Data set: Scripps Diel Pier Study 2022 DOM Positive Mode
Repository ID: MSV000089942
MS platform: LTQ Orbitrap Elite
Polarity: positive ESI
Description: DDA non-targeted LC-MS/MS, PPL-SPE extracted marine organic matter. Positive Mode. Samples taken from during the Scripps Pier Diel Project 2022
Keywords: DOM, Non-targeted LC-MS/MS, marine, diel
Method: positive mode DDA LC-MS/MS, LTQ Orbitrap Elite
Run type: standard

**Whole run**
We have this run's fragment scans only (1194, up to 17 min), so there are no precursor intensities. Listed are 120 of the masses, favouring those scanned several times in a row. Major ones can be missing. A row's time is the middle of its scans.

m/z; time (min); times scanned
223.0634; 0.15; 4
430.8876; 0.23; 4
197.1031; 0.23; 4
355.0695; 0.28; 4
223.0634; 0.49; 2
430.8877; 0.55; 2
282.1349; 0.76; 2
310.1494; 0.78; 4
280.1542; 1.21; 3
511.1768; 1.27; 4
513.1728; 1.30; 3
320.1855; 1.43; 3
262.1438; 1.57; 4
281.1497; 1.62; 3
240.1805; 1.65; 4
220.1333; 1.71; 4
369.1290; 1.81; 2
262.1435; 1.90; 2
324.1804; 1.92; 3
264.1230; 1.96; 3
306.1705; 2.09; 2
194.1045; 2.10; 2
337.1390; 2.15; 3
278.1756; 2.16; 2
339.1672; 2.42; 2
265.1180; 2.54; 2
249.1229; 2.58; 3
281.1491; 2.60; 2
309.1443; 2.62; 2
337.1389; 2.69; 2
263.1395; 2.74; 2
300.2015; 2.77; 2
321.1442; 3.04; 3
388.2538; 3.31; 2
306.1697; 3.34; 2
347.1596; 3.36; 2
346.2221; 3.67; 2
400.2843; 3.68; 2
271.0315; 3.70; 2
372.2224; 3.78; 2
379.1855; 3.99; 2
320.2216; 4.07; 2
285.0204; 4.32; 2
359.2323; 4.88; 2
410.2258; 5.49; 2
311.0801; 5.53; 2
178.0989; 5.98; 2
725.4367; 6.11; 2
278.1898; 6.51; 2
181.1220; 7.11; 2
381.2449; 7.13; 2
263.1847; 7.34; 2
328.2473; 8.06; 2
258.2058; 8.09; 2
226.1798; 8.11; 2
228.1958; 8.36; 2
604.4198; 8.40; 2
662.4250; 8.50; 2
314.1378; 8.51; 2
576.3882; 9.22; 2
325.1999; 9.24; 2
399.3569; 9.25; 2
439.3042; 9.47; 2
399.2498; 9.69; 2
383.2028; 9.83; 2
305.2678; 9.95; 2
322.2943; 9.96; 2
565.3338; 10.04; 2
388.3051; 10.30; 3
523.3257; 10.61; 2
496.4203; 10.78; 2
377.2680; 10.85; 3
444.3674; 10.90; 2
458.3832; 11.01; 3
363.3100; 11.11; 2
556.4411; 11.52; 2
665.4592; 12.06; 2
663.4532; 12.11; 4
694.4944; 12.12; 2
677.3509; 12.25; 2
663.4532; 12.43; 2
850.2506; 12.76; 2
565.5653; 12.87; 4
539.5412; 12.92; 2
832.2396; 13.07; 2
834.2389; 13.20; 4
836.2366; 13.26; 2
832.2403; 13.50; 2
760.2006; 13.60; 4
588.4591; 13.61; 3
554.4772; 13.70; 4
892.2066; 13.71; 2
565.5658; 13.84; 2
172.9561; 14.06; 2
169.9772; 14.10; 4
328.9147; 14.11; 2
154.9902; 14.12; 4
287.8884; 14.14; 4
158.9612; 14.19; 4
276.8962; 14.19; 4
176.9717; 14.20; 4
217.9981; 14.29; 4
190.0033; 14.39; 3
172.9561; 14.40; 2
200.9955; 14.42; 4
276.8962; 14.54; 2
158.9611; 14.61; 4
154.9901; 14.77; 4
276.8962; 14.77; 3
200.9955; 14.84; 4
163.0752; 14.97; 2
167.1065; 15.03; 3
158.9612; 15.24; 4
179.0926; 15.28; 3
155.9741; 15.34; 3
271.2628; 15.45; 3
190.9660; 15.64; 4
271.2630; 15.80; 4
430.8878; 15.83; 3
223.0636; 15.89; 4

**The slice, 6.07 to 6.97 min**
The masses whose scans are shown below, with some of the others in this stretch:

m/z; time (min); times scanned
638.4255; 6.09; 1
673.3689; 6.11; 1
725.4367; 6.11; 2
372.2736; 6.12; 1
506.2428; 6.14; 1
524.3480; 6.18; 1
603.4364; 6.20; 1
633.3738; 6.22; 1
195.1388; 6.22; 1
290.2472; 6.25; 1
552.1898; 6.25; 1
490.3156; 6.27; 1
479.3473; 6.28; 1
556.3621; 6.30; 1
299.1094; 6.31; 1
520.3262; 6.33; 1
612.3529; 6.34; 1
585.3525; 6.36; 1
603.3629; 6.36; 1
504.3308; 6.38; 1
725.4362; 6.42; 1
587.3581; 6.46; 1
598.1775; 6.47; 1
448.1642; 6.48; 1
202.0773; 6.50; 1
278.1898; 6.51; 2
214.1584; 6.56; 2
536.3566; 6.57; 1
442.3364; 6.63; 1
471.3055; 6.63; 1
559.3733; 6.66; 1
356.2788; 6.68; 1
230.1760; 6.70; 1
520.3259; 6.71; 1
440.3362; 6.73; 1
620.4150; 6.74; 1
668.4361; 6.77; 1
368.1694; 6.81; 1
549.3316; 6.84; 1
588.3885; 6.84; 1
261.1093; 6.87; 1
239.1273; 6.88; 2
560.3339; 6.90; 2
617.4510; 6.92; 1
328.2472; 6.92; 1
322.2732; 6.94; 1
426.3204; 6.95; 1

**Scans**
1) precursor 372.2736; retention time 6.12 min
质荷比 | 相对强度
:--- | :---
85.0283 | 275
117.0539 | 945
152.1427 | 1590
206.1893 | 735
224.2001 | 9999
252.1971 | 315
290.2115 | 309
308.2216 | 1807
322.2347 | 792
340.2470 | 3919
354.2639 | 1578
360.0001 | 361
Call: C20H38NO5+; most likely C20H37NO5 as [M+H]+. No structure assigned. Estimated probability 0.79.
Peaks: m/z 117.0539 C5H9O3+; m/z 152.1427 C10H18N+; m/z 206.1893 C14H24N+; m/z 224.2001 C14H26NO+; m/z 308.2216 C18H30NO3+; m/z 340.2470 C19H34NO4+

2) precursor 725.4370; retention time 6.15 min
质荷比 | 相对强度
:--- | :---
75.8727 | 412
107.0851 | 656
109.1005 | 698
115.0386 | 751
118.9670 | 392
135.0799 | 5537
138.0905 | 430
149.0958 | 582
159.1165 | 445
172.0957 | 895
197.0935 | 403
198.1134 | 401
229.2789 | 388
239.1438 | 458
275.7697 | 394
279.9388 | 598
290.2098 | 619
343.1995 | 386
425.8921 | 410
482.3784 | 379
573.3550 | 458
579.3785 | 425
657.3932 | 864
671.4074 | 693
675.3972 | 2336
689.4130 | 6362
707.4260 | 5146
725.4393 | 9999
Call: Ranked ion formulas (unconfirmed): C41H61N2O9+, score 0.41. Precursor loses H2O to 707.4260, 2 H2O to 689.4130. Fragments with one fitting formula: 159.1165 C12H15+, 149.0958 C10H13O+, 138.0905 C8H12NO+, 135.0799 C9H11O+, 115.0386 C5H7O3+, 109.1005 C8H13+, 107.0851 C8H11+.

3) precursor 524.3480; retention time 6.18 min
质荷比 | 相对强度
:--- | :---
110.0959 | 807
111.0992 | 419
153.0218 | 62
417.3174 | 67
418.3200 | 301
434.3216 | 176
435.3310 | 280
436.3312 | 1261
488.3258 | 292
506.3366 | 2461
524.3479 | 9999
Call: Precursor loses H2O to 506.3366, 2 H2O to 488.3258. Fragments with one fitting formula: 110.0959 C7H12N+.

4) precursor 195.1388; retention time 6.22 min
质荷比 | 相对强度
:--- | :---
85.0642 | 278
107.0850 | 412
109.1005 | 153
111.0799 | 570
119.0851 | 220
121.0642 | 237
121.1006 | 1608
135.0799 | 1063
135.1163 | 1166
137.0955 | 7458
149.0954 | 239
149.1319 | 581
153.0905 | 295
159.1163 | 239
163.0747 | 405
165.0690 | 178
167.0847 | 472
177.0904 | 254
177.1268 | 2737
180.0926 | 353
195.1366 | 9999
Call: Composition C12H19O2+; not identified further. Estimated probability 0.92.
Peaks: m/z 107.0850 C8H11+; m/z 111.0799 C7H11O+; m/z 121.1006 C9H13+; m/z 135.0799 C9H11O+; m/z 135.1163 C10H15+; m/z 137.0955 C9H13O+; m/z 149.1319 C11H17+; m/z 177.1268 C12H17O+; m/z 195.1366 C12H19O2+ precursor

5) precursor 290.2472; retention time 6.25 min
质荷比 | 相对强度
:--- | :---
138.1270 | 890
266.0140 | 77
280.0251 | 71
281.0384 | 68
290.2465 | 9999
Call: Composition C19H32NO+; not identified further. Estimated probability 0.98.
Peaks: m/z 138.1270 C9H16N+; m/z 290.2465 C19H32NO+ precursor

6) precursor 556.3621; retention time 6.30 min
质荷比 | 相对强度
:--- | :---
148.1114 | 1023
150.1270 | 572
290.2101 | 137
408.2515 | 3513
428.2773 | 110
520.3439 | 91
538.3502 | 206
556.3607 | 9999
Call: Precursor ion composition C33H50NO6+; no structure assigned.
Peaks: m/z 148.1114 C10H14N+; m/z 150.1270 C10H16N+; m/z 408.2515 C26H34NO3+; m/z 538.3502 C33H48NO5+; m/z 556.3607 C33H50NO6+ precursor

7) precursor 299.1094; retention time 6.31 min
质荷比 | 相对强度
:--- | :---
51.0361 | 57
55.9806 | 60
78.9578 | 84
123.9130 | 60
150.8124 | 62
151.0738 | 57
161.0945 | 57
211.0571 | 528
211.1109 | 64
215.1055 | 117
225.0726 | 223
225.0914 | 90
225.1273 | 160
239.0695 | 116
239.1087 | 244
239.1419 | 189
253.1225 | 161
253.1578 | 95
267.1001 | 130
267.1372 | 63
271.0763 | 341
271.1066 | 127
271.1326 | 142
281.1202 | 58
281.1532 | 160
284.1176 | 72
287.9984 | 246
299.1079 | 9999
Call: Ion formula probably C12H20NaO7+. The call may need more than this one scan.

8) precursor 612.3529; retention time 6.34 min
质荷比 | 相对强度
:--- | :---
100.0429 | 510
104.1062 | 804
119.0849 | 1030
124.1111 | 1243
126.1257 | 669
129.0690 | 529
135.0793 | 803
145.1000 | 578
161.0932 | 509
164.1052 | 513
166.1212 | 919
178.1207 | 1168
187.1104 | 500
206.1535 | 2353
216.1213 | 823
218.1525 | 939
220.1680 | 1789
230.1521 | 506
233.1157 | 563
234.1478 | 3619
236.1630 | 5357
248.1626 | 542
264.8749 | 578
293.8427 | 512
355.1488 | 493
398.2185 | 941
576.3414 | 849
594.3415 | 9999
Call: Ion formula probably C35H50NO8+. Estimated probability 0.61.
Peaks: m/z 104.1062 C5H14NO+; m/z 119.0849 C9H11+; m/z 124.1111 C8H14N+; m/z 129.0690 C10H9+; m/z 135.0793 C9H11O+; m/z 145.1000 C11H13+; m/z 166.1212 C10H16NO+; m/z 187.1104 C13H15O+; m/z 206.1535 C13H20NO+; m/z 216.1213 C10H18NO4+; m/z 218.1525 C14H20NO+; m/z 220.1680 C14H22NO+; m/z 230.1521 C15H20NO+; m/z 233.1157 C14H17O3+; m/z 234.1478 C14H20NO2+; m/z 236.1630 C14H22NO2+; m/z 248.1626 C15H22NO2+; m/z 594.3415 C35H48NO7+
Candidates for C35H49NO8 [M+H]+, with the chance of each: CC=C(C)C1OC2(CC(=NOC)C1C)CC1CC(CC=C(C)CC(C)C=CC=C3COC4C(O)C(C)=CC(C(=O)O1)C34O)O2 (0.13); something else (0.87)

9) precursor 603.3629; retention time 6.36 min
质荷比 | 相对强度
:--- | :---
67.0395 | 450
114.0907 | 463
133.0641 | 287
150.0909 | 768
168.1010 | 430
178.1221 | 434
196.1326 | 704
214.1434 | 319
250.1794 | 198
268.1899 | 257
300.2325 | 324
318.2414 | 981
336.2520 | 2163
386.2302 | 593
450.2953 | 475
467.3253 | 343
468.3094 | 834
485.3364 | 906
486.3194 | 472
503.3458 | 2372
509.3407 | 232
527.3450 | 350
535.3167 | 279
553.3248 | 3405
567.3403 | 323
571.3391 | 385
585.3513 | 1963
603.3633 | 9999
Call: Ion formula probably C33H51N2O8+. Estimated probability 0.65.
Peaks: m/z 114.0907 C6H12NO+; m/z 133.0641 C9H9O+; m/z 150.0909 C9H12NO+; m/z 168.1010 C9H14NO2+; m/z 178.1221 C11H16NO+; m/z 196.1326 C11H18NO2+; m/z 214.1434 C11H20NO3+; m/z 250.1794 C15H24NO2+; m/z 268.1899 C15H26NO3+; m/z 318.2414 C20H32NO2+; m/z 336.2520 C20H34NO3+; m/z 386.2302 C23H32NO4+; m/z 450.2953 C26H42O6+•; m/z 467.3253 C29H43N2O3+; m/z 468.3094 C29H42NO4+; m/z 485.3364 C29H45N2O4+; m/z 486.3194 C29H44NO5+; m/z 503.3458 C29H47N2O5+; m/z 527.3450 C31H47N2O5+; m/z 553.3248 C32H45N2O6+; m/z 567.3403 C33H47N2O6+; m/z 585.3513 C33H49N2O7+; m/z 603.3633 C33H51N2O8+ precursor

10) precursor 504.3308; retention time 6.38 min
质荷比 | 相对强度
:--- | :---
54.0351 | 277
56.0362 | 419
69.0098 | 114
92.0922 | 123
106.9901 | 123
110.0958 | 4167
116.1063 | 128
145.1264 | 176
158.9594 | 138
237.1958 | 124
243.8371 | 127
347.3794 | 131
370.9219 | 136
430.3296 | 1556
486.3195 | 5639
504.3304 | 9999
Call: C29H46NO6+; most likely C29H45NO6 as [M+H]+. No structure assigned. Estimated probability 0.90.
Peaks: m/z 110.0958 C7H12N+; m/z 430.3296 C27H44NO3+; m/z 486.3195 C29H44NO5+; m/z 504.3304 C29H46NO6+ precursor

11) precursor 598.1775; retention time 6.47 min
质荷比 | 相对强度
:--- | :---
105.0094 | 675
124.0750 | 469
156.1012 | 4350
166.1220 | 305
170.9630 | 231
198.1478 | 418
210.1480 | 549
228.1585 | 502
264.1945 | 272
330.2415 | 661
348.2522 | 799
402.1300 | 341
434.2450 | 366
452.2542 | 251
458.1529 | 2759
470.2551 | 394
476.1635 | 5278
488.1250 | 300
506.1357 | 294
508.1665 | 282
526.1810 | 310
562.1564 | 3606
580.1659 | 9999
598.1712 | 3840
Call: Precursor loses H2O to 580.1659, 2 H2O to 562.1564. Fragments with one fitting formula: 156.1012 C8H14NO2+.

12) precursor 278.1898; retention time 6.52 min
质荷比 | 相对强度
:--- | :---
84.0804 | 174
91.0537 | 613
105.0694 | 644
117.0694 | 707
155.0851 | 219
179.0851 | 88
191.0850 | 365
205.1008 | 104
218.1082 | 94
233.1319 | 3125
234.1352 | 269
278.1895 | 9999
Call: [M+H]+, C20H23N, CN(C)CCC=C1c2ccccc2CCc2ccccc21, Amitriptyline [level 2]. (Benzenoids > Dibenzocycloheptenes).
Peaks: m/z 84.0804 C5H10N+; m/z 91.0537 C7H7+ benzyl/tropylium; m/z 105.0694 C8H9+; m/z 117.0694 C9H9+; m/z 155.0851 C12H11+; m/z 179.0851 C14H11+; m/z 191.0850 C15H11+; m/z 205.1008 C16H13+ (*C=C1c2ccccc2CCc2ccccc21); m/z 233.1319 C18H17+; m/z 278.1895 C20H24N+ precursor

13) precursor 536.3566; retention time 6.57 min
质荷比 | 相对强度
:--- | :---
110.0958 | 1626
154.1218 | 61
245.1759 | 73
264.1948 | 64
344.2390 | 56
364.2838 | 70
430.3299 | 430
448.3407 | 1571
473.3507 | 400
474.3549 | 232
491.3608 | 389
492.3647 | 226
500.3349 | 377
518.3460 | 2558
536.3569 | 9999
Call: C30H50NO7+ fits the precursor's mass; [M+H]+ of C30H49NO7. Structure not assigned.
Peaks: m/z 110.0958 C7H12N+; m/z 430.3299 C27H44NO3+; m/z 448.3407 C27H46NO4+; m/z 474.3549 C29H48NO4+; m/z 492.3647 C29H50NO5+; m/z 500.3349 C30H46NO5+; m/z 518.3460 C30H48NO6+; m/z 536.3569 C30H50NO7+ precursor

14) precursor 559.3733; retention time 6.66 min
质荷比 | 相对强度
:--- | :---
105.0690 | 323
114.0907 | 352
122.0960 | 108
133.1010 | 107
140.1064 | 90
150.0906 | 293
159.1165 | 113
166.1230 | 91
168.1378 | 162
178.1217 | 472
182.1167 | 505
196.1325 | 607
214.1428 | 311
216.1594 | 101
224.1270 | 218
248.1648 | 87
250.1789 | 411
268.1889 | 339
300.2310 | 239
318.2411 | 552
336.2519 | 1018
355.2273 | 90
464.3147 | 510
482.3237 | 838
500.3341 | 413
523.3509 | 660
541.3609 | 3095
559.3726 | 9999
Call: Composition C32H51N2O6+; not identified further. Estimated probability 0.98.
Peaks: m/z 105.0690 C8H9+; m/z 114.0907 C6H12NO+; m/z 150.0906 C9H12NO+; m/z 168.1378 C10H18NO+; m/z 178.1217 C11H16NO+; m/z 182.1167 C10H16NO2+; m/z 196.1325 C11H18NO2+; m/z 214.1428 C11H20NO3+; m/z 224.1270 C12H18NO3+; m/z 250.1789 C15H24NO2+; m/z 268.1889 C15H26NO3+; m/z 300.2310 C20H30NO+; m/z 318.2411 C20H32NO2+; m/z 336.2519 C20H34NO3+; m/z 464.3147 C30H42NO3+; m/z 482.3237 C30H44NO4+; m/z 500.3341 C30H46NO5+; m/z 523.3509 C32H47N2O4+; m/z 541.3609 C32H49N2O5+; m/z 559.3726 C32H51N2O6+ precursor

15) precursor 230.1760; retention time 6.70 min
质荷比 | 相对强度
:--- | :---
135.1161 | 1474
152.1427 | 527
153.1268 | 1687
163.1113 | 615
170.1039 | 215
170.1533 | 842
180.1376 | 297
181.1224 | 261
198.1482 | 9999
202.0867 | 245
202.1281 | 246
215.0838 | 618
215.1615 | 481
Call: C12H24NO3+; most likely C12H23NO3 as [M+H]+. No structure assigned. Estimated probability 0.96. Class: Fatty Acyls.
Peaks: m/z 135.1161 C10H15+; m/z 152.1427 C10H18N+; m/z 153.1268 C10H17O+; m/z 163.1113 C11H15O+; m/z 170.1533 C10H20NO+; m/z 198.1482 C11H20NO2+

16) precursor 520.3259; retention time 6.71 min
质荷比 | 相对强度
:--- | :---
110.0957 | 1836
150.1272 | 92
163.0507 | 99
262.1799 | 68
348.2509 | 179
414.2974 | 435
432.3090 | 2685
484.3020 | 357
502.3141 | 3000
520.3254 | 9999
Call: Composition C29H46NO7+; not identified further. Estimated probability 0.99.
Peaks: m/z 110.0957 C7H12N+; m/z 348.2509 C21H34NO3+; m/z 414.2974 C26H40NO3+; m/z 432.3090 C26H42NO4+; m/z 484.3020 C29H42NO5+; m/z 502.3141 C29H44NO6+; m/z 520.3254 C29H46NO7+ precursor

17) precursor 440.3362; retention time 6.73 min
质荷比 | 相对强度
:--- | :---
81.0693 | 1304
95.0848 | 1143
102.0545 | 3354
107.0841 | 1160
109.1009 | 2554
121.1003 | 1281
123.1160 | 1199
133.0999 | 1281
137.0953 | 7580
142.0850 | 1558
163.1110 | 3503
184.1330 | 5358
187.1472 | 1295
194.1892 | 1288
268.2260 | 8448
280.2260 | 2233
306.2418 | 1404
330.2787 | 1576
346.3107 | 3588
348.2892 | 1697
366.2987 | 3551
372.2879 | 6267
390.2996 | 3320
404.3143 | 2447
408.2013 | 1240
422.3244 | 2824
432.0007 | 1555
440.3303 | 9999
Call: Composition C25H46NO5+; not identified further. Estimated probability 0.99.
Peaks: m/z 81.0693 C6H9+; m/z 95.0848 C7H11+; m/z 102.0545 C4H8NO2+; m/z 107.0841 C8H11+; m/z 109.1009 C8H13+; m/z 121.1003 C9H13+; m/z 123.1160 C9H15+; m/z 133.0999 C10H13+; m/z 137.0953 C9H13O+; m/z 142.0850 C7H12NO2+; m/z 163.1110 C11H15O+; m/z 184.1330 C10H18NO2+; m/z 187.1472 C14H19+; m/z 194.1892 C13H24N+; m/z 268.2260 C16H30NO2+; m/z 280.2260 C17H30NO2+; m/z 306.2418 C19H32NO2+; m/z 330.2787 C22H36NO+; m/z 348.2892 C22H38NO2+; m/z 366.2987 C22H40NO3+; m/z 372.2879 C24H38NO2+; m/z 390.2996 C24H40NO3+; m/z 404.3143 C25H42NO3+; m/z 422.3244 C25H44NO4+; m/z 440.3303 C25H46NO5+ precursor

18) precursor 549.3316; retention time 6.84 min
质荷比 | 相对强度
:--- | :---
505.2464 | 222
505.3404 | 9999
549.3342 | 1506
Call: Ranked ion formulas (unconfirmed): C33H45N2O5+, score 0.46. Precursor loses CO2 to 505.3404.

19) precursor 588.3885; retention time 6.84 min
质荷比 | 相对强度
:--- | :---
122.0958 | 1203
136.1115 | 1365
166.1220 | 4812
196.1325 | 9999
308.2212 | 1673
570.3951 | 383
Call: Ion formula probably C34H54NO7+. Estimated probability 0.80.
Peaks: m/z 122.0958 C8H12N+; m/z 136.1115 C9H14N+; m/z 166.1220 C10H16NO+; m/z 196.1325 C11H18NO2+; m/z 308.2212 C18H30NO3+

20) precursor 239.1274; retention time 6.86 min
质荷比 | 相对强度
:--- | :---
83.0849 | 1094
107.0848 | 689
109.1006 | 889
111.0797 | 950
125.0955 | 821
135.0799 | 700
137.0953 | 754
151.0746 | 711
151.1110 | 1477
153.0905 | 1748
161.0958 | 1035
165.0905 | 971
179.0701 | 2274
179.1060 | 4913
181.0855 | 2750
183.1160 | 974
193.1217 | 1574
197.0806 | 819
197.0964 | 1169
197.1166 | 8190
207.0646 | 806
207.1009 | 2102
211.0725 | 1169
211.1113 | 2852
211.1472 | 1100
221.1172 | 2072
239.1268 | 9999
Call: C13H19O4+; most likely C13H18O4 as [M+H]+. No structure assigned. Estimated probability 0.90.
Peaks: m/z 83.0849 C6H11+; m/z 107.0848 C8H11+; m/z 109.1006 C8H13+; m/z 111.0797 C7H11O+; m/z 125.0955 C8H13O+; m/z 135.0799 C9H11O+; m/z 137.0953 C9H13O+; m/z 151.0746 C9H11O2+; m/z 151.1110 C10H15O+; m/z 153.0905 C9H13O2+; m/z 161.0958 C11H13O+; m/z 165.0905 C10H13O2+; m/z 179.0701 C10H11O3+; m/z 179.1060 C11H15O2+; m/z 181.0855 C10H13O3+; m/z 193.1217 C12H17O2+; m/z 197.0806 C10H13O4+; m/z 197.1166 C11H17O3+; m/z 207.1009 C12H15O3+; m/z 221.1172 C13H17O3+; m/z 239.1268 C13H19O4+ precursor

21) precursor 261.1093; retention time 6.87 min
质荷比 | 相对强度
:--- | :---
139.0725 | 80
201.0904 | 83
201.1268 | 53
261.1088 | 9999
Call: Elutes with scan 20, and the two masses fit one molecule, C13H18O4, as [M+H]+ there and [M+Na]+ here. That would make the ion C13H18NaO4+.
Peaks: m/z 139.0725 C6H12NaO2+; m/z 201.0904 C13H13O2+; m/z 261.1088 C13H18NaO4+ precursor

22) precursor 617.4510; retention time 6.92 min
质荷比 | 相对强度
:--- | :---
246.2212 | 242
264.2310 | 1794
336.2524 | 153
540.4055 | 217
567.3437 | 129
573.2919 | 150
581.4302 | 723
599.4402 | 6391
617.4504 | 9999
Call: C36H61N2O6+; most likely C36H60N2O6 as [M+H]+. No structure assigned. Estimated probability 0.73.
Peaks: m/z 264.2310 C17H30NO+; m/z 581.4302 C36H57N2O4+; m/z 599.4402 C36H59N2O5+; m/z 617.4504 C36H61N2O6+ precursor

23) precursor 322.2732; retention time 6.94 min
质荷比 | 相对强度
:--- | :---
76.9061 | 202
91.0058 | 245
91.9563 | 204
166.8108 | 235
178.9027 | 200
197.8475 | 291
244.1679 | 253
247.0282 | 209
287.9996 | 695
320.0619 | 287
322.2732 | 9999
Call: Ion formula probably C20H36NO2+.

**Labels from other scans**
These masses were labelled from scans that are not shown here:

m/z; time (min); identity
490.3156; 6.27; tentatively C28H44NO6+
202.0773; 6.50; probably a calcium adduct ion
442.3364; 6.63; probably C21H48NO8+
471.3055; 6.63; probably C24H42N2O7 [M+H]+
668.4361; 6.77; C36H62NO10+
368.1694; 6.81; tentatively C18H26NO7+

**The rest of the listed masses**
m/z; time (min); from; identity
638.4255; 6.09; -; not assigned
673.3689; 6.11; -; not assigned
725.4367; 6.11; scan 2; not assigned
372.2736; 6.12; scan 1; probably C20H37NO5 [M+H]+
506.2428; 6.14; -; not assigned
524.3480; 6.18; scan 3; not assigned
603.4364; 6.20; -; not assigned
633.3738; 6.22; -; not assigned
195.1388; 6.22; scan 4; C12H19O2+
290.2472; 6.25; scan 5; C19H32NO+
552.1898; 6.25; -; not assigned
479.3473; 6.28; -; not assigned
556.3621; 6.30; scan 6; C33H50NO6+
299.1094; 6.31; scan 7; tentatively C12H20NaO7+
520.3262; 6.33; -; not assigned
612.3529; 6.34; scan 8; tentatively C35H50NO8+
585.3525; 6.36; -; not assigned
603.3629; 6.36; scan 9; tentatively C33H51N2O8+
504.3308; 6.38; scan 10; probably C29H45NO6 [M+H]+
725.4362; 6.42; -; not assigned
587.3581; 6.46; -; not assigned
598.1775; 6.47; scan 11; not assigned
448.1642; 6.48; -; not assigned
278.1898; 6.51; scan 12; putatively Amitriptyline, C20H23N [M+H]+
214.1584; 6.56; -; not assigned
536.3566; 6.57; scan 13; probably C30H49NO7 [M+H]+
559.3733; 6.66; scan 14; C32H51N2O6+
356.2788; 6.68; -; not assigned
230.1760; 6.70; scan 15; probably C12H23NO3 [M+H]+
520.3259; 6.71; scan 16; C29H46NO7+
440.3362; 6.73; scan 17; C25H46NO5+
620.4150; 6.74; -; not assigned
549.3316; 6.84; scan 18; not assigned
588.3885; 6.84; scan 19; tentatively C34H54NO7+
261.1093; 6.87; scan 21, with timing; probably [M+Na]+ of the molecule that gives 239.1273 (C13H18O4)
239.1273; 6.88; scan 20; probably C13H18O4 [M+H]+
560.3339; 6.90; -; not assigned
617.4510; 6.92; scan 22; probably C36H60N2O6 [M+H]+
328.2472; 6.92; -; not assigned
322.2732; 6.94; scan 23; tentatively C20H36NO2+
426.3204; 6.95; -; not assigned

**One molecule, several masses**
- At 6.88 min, 2 masses probably come from one molecule, C13H18O4: 239.1273 [M+H]+ and 261.1093 [M+Na]+.